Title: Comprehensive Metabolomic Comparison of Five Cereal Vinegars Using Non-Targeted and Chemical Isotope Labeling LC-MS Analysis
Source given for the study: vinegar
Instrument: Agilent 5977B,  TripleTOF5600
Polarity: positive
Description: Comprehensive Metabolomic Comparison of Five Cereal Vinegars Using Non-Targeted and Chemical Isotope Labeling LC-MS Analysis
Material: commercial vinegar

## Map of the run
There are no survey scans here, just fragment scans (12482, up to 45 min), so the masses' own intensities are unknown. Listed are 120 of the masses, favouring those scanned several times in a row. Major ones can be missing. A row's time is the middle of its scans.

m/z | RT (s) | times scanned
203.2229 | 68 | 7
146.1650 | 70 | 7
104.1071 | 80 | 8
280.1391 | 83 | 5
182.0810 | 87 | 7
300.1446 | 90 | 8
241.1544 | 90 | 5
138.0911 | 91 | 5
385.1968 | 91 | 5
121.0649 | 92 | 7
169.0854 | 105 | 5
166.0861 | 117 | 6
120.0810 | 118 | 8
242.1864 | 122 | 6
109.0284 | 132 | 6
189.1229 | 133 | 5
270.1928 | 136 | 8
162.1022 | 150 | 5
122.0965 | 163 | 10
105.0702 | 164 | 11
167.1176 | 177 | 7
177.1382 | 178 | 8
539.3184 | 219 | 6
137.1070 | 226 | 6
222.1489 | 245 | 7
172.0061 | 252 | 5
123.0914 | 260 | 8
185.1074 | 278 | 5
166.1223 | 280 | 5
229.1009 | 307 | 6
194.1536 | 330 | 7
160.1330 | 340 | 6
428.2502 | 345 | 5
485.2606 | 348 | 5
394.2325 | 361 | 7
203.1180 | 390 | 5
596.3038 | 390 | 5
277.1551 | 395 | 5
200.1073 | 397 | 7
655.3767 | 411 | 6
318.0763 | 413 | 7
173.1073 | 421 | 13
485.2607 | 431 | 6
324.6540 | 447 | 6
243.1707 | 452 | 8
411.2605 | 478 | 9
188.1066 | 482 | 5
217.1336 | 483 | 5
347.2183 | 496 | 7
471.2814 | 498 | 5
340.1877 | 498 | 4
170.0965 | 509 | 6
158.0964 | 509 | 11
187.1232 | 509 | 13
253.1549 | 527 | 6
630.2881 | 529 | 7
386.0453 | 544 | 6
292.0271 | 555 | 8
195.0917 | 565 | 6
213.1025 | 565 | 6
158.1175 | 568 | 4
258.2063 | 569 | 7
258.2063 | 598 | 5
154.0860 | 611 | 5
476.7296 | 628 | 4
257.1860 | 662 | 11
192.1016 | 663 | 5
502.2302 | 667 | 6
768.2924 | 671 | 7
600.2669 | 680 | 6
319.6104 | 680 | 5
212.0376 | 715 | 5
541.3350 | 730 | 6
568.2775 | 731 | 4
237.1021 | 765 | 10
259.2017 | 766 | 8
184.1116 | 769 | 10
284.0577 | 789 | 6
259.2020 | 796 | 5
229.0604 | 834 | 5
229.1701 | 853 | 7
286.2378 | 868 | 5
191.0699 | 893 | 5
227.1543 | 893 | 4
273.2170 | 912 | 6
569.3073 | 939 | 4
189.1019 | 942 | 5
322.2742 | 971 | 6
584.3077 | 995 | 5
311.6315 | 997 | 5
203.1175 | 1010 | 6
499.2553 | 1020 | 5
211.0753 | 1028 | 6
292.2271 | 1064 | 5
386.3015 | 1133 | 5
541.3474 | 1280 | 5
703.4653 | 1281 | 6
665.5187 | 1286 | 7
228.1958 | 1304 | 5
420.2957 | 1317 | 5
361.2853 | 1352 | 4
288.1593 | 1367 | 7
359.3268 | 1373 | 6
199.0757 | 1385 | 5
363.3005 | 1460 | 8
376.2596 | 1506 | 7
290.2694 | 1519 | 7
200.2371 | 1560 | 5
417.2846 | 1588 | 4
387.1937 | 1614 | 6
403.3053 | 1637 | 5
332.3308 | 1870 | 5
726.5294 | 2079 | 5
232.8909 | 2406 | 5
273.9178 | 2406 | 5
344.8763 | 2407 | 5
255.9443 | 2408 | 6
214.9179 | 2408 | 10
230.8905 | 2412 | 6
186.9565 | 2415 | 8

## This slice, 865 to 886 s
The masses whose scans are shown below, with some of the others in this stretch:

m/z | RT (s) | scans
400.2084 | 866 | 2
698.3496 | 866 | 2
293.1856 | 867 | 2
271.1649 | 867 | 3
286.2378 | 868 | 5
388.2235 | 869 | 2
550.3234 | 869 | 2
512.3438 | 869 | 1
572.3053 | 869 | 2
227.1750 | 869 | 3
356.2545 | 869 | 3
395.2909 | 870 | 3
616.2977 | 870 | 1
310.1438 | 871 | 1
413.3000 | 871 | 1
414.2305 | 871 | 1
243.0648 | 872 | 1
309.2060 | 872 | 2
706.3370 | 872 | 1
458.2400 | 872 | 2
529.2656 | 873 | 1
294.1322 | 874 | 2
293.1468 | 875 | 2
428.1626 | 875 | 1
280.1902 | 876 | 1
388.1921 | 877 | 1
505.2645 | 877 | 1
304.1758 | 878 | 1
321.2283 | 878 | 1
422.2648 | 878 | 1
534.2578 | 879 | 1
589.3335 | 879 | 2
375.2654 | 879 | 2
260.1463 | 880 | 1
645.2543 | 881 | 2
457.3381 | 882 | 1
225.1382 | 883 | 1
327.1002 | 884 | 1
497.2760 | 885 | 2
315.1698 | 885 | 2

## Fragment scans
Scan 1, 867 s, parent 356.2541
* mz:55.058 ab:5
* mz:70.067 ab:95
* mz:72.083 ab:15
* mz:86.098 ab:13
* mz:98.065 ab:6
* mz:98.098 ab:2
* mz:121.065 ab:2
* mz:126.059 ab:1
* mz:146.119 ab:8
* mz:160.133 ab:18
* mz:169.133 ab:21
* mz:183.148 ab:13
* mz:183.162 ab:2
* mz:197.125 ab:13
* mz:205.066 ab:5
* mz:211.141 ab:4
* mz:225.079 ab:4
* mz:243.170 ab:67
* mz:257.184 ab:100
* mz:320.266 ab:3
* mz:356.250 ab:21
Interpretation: Ion formula C18H34N3O4+; adduct and structure open. This scan alone may not settle the call.

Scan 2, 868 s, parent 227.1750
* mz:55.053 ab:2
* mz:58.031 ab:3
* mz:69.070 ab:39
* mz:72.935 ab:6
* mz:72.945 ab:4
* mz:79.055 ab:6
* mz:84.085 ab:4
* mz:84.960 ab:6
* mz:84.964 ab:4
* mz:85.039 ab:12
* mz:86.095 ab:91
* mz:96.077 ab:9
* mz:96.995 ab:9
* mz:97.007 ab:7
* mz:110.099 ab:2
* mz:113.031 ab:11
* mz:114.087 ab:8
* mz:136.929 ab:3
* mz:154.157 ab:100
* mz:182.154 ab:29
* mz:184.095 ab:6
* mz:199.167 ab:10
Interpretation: Ion formula C12H23N2O2+; adduct and structure open. Much of the strong signal is not assigned to this ion.

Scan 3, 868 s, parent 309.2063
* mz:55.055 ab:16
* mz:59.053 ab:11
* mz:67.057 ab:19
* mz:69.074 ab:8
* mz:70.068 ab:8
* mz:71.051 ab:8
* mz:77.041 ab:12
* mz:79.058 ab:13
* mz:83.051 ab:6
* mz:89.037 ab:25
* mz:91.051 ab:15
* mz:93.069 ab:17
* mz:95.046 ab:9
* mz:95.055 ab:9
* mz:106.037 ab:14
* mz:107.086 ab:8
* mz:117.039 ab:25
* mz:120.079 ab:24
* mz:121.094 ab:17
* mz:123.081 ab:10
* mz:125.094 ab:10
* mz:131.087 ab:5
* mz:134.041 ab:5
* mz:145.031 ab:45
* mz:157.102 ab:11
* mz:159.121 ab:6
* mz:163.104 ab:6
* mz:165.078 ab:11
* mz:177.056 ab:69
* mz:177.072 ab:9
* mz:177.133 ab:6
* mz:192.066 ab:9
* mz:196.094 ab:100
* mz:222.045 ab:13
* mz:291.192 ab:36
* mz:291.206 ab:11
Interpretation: By mass alone: 131.087 C10H11+, 107.086 C8H11+, 55.055 C4H7+.

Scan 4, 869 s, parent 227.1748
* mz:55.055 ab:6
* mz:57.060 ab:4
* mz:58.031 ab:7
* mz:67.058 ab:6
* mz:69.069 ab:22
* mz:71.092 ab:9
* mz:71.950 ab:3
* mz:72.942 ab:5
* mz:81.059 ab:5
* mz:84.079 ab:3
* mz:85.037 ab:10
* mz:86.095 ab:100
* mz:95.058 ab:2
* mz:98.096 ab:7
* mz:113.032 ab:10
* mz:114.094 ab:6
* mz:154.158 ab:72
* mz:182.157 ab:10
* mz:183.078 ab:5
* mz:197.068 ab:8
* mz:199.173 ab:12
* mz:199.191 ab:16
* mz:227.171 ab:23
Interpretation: Ion formula C12H23N2O2+; adduct and structure open. This scan alone may not settle the call.

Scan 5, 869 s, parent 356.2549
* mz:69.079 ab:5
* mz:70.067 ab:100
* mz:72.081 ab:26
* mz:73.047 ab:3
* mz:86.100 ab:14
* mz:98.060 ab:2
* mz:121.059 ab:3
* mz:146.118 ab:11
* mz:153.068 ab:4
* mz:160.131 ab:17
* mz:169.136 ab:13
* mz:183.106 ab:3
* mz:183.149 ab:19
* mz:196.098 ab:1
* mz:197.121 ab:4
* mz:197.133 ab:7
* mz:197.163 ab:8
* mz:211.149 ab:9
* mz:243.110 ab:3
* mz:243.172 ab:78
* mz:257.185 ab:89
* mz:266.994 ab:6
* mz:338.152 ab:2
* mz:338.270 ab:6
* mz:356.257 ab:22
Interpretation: Likely formula C18H33N3O4 ([M+H]+, ion C18H34N3O4+). This scan alone may not settle the call. (p = 0.91).
Peaks:
  72.081 C4H10N+
  146.118 C7H16NO2+
  183.149 C10H19N2O+
  197.133 C15H17+
  211.149 C16H19+
  243.172 C12H23N2O3+
  257.185 C13H25N2O3+
  356.257 precursor

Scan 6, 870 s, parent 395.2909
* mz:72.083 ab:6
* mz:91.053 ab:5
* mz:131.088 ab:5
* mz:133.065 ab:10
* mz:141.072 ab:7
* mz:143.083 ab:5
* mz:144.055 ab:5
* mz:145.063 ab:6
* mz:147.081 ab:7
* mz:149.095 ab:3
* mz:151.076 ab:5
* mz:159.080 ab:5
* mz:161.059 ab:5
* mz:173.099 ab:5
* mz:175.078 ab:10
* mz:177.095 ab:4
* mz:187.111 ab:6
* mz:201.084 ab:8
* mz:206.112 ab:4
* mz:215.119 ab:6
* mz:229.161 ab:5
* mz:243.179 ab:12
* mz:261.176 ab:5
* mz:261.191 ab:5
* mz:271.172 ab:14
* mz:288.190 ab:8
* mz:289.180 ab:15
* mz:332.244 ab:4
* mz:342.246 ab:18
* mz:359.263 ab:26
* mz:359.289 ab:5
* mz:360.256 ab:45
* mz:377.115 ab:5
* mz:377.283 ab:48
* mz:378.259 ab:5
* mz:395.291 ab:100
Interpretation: Tentative composition C22H39N2O4+. (p = 0.78).
Peaks:
  91.053 C7H7+
  133.065 C9H9O+
  143.083 C6H11N2O2+
  147.081 C10H11O+
  151.076 C9H11O2+
  161.059 C10H9O2+
  187.111 C13H15O+
  215.119 C13H15N2O+
  342.246 C22H32NO2+
  360.256 C22H34NO3+
  377.283 C22H37N2O3+
  395.291 precursor

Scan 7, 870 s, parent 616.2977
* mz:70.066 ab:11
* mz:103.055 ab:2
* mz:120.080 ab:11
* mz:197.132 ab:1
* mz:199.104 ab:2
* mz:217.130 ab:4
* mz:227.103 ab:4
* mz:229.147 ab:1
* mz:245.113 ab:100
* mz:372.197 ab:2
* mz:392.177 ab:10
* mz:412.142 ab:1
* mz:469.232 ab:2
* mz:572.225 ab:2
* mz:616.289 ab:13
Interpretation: Likely formula C30H41N5O9 ([M+H]+, ion C30H42N5O9+). (p = 0.96). Likely class: Polypeptides.
Peaks:
  70.066 C4H8N+
  120.080 C8H10N+
  245.113 C10H17N2O5+
  392.177 C14H26N5O8+
Chance of each structure for C30H41N5O9 [M+H]+:
  CCC(C)C(NC(=O)C1CCC(=O)N1)C(=O)NC(Cc1ccccc1)C(=O)N1CCCC1C(=O)NC(CCC(=O)O)C(=O)O (in silico) 10%
  CC(C)CC(NC(=O)C1CCC(=O)N1)C(=O)NC(Cc1ccccc1)C(=O)N1CCCC1C(=O)NC(CCC(=O)O)C(=O)O (in silico) 3%
  other 87%

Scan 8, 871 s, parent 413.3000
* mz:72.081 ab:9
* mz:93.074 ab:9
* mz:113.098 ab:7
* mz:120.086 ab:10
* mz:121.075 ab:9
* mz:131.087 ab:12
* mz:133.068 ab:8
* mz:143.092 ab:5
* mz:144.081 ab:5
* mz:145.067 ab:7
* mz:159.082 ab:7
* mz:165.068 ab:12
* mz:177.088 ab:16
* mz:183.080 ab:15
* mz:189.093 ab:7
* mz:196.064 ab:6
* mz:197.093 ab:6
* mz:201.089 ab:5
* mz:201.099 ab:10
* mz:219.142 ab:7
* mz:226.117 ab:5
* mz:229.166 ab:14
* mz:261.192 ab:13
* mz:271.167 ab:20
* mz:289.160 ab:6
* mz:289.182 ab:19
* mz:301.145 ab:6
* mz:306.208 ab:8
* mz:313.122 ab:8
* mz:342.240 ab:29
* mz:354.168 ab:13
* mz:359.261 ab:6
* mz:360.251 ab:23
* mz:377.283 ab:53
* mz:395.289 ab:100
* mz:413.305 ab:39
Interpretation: Tentative composition C22H41N2O5+. (p = 0.60).
Peaks:
  72.081 C4H10N+
  121.075 C7H9N2+
  131.087 C10H11+
  144.081 C10H10N+
  159.082 C11H11O+
  177.088 C6H13N2O4+
  183.080 C13H11O+
  189.093 C12H13O2+
  197.093 C9H13N2O3+
  201.089 C8H13N2O4+
  271.167 C13H23N2O4+
  377.283 C22H37N2O3+
  395.289 C22H39N2O4+
  413.305 precursor

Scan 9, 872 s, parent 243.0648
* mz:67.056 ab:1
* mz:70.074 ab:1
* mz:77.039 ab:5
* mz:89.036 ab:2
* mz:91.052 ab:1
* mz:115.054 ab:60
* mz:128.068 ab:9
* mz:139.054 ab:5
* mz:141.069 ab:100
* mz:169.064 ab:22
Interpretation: Ion formula C14H11O4+; adduct and structure open. (p = 0.99).
Peaks:
  77.039 C6H5+
  115.054 C9H7+
  139.054 C11H7+
  141.069 C11H9+

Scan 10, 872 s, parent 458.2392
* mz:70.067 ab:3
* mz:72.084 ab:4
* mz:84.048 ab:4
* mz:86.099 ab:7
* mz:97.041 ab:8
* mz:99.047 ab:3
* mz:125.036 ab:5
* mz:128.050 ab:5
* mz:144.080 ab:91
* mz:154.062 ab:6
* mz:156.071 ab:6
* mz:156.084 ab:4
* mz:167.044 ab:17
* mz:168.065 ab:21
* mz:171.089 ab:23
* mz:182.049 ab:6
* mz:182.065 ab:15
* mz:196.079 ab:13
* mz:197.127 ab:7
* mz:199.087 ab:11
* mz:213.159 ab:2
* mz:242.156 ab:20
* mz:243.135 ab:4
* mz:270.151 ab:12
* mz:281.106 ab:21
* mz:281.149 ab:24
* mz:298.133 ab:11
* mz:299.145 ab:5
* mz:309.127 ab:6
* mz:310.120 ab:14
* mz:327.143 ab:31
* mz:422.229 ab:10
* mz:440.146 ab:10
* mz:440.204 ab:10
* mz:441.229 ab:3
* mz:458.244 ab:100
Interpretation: By mass alone: 128.050 C9H6N+, 97.041 C4H5N2O+.

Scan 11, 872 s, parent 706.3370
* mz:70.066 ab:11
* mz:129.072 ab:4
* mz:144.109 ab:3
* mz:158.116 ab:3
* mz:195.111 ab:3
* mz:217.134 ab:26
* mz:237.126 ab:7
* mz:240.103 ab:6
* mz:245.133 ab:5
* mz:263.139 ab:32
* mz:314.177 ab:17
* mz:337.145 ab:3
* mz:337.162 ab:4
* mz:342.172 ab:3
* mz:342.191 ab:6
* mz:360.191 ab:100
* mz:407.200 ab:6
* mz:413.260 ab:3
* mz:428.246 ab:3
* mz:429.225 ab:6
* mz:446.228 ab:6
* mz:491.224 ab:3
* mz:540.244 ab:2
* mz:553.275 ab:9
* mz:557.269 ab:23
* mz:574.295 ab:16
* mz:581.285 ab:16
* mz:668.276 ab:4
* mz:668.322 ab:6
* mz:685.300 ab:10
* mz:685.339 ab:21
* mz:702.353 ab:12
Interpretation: Mass differences fit C5H8O4 to 574.295. By mass alone: 70.066 C4H8N+.

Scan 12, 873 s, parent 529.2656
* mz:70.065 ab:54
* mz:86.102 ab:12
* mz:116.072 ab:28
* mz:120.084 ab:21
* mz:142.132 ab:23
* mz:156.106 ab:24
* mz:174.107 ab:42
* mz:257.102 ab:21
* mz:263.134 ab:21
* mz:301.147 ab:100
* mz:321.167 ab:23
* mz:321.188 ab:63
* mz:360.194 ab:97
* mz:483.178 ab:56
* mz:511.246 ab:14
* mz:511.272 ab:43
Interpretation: By mass alone: 116.072 C5H10NO2+, 70.065 C4H8N+. Possible markers: 70.065 (proline immonium).

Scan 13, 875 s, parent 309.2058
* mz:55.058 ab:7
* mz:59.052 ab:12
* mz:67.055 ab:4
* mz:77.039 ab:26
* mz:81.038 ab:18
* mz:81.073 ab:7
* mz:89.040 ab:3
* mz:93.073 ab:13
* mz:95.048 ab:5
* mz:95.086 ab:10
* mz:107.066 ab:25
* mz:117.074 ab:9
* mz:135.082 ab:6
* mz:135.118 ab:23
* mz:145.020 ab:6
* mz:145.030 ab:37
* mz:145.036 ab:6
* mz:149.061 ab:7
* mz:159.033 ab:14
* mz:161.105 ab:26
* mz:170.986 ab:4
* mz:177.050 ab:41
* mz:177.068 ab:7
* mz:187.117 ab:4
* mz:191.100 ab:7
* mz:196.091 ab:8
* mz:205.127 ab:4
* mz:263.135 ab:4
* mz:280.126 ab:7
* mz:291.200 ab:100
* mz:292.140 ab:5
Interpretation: Tentative composition C18H29O4+.

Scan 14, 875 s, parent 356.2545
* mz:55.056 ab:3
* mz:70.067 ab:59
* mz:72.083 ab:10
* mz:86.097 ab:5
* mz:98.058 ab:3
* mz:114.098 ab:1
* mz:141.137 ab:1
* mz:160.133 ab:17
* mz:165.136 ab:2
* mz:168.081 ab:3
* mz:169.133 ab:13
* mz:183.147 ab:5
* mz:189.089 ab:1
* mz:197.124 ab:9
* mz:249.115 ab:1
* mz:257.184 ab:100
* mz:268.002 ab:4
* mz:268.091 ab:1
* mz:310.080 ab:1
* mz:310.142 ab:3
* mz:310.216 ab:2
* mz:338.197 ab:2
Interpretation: Tentative composition C18H34N3O4+. This scan alone may not settle the call.

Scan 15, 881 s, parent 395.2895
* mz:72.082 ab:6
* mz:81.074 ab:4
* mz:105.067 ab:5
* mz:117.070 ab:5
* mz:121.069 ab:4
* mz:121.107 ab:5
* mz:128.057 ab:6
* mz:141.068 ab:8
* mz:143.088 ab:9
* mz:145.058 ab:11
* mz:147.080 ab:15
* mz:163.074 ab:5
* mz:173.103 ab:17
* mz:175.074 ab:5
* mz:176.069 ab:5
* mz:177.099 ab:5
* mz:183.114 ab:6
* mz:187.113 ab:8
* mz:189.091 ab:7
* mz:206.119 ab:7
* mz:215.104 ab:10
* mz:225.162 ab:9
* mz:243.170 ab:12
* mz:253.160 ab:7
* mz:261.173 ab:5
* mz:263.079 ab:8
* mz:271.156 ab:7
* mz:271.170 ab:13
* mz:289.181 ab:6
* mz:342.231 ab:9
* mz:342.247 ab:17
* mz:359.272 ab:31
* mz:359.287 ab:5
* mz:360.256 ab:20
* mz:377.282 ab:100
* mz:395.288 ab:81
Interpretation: Formula candidates: C22H39N2O4+, score 0.90. The first would be C22H38N2O4 as [M+H]+. Under C22H39N2O4+: fragments: 377.282 C22H37N2O3+, 360.256 C22H34NO3+, 359.272 C22H35N2O2+, 243.170 C12H23N2O3+, 215.104 C9H15N2O4+, 206.119 C12H16NO2+, 189.091 C12H13O2+, 187.113 C13H15O+, 183.114 C9H15N2O2+, 117.070 C9H9+, 105.067 C3H9N2O2+, 72.082 C4H10N+.

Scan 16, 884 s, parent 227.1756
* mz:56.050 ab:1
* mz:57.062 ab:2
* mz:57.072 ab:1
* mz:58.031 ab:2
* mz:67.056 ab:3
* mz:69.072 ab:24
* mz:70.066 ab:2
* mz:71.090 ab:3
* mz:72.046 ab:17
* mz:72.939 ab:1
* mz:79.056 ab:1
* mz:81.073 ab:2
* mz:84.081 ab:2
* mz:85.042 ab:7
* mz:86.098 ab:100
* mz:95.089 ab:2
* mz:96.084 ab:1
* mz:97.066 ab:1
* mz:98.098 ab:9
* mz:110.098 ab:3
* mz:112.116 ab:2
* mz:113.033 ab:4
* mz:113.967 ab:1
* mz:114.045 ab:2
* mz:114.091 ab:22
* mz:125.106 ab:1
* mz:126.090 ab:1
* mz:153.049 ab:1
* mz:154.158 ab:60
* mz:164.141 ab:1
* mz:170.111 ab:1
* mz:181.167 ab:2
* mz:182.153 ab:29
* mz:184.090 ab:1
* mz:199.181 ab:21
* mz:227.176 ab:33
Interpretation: Mass differences fit CO to 199.181. By mass alone: 98.098 C6H12N+, 86.098 C5H12N+. Possible markers: 86.098 (leucine or isoleucine immonium).

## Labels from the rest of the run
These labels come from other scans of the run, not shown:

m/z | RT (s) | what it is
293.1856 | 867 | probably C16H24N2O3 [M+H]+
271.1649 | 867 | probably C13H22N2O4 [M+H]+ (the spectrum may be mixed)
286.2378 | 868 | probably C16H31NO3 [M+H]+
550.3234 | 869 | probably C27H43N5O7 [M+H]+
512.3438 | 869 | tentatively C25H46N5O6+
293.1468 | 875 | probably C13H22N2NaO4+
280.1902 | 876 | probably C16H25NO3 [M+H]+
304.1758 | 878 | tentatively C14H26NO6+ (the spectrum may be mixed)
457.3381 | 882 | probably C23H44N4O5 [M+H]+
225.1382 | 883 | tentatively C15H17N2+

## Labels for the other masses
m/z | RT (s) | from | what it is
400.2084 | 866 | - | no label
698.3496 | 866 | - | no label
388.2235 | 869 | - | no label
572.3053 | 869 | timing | probably [M+Na]+ of the molecule that gives 550.3234 (C27H43N5O7)
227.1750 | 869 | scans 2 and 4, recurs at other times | probably C12H23N2O2+ (the spectrum may be mixed) (perhaps background, or a peak's tail)
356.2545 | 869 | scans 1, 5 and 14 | probably C18H33N3O4 [M+H]+
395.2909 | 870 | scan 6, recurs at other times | tentatively C22H39N2O4+ (perhaps background, or a peak's tail)
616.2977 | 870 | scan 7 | probably C30H41N5O9 [M+H]+
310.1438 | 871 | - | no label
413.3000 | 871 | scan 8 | tentatively C22H41N2O5+
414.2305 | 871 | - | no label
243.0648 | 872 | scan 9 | C14H11O4+
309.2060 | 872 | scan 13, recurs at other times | tentatively C18H29O4+ (perhaps background, or a peak's tail)
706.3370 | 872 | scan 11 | no label
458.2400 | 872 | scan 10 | no label
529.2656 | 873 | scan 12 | no label
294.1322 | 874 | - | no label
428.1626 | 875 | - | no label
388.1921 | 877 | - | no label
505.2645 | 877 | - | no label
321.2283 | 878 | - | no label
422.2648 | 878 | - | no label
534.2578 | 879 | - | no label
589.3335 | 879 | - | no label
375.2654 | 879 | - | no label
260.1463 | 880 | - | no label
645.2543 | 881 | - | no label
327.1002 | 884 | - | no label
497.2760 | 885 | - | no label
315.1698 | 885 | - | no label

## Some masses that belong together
- At 869 s, 2 masses probably come from one molecule, C27H43N5O7: 550.3234 [M+H]+ and 572.3053 [M+Na]+.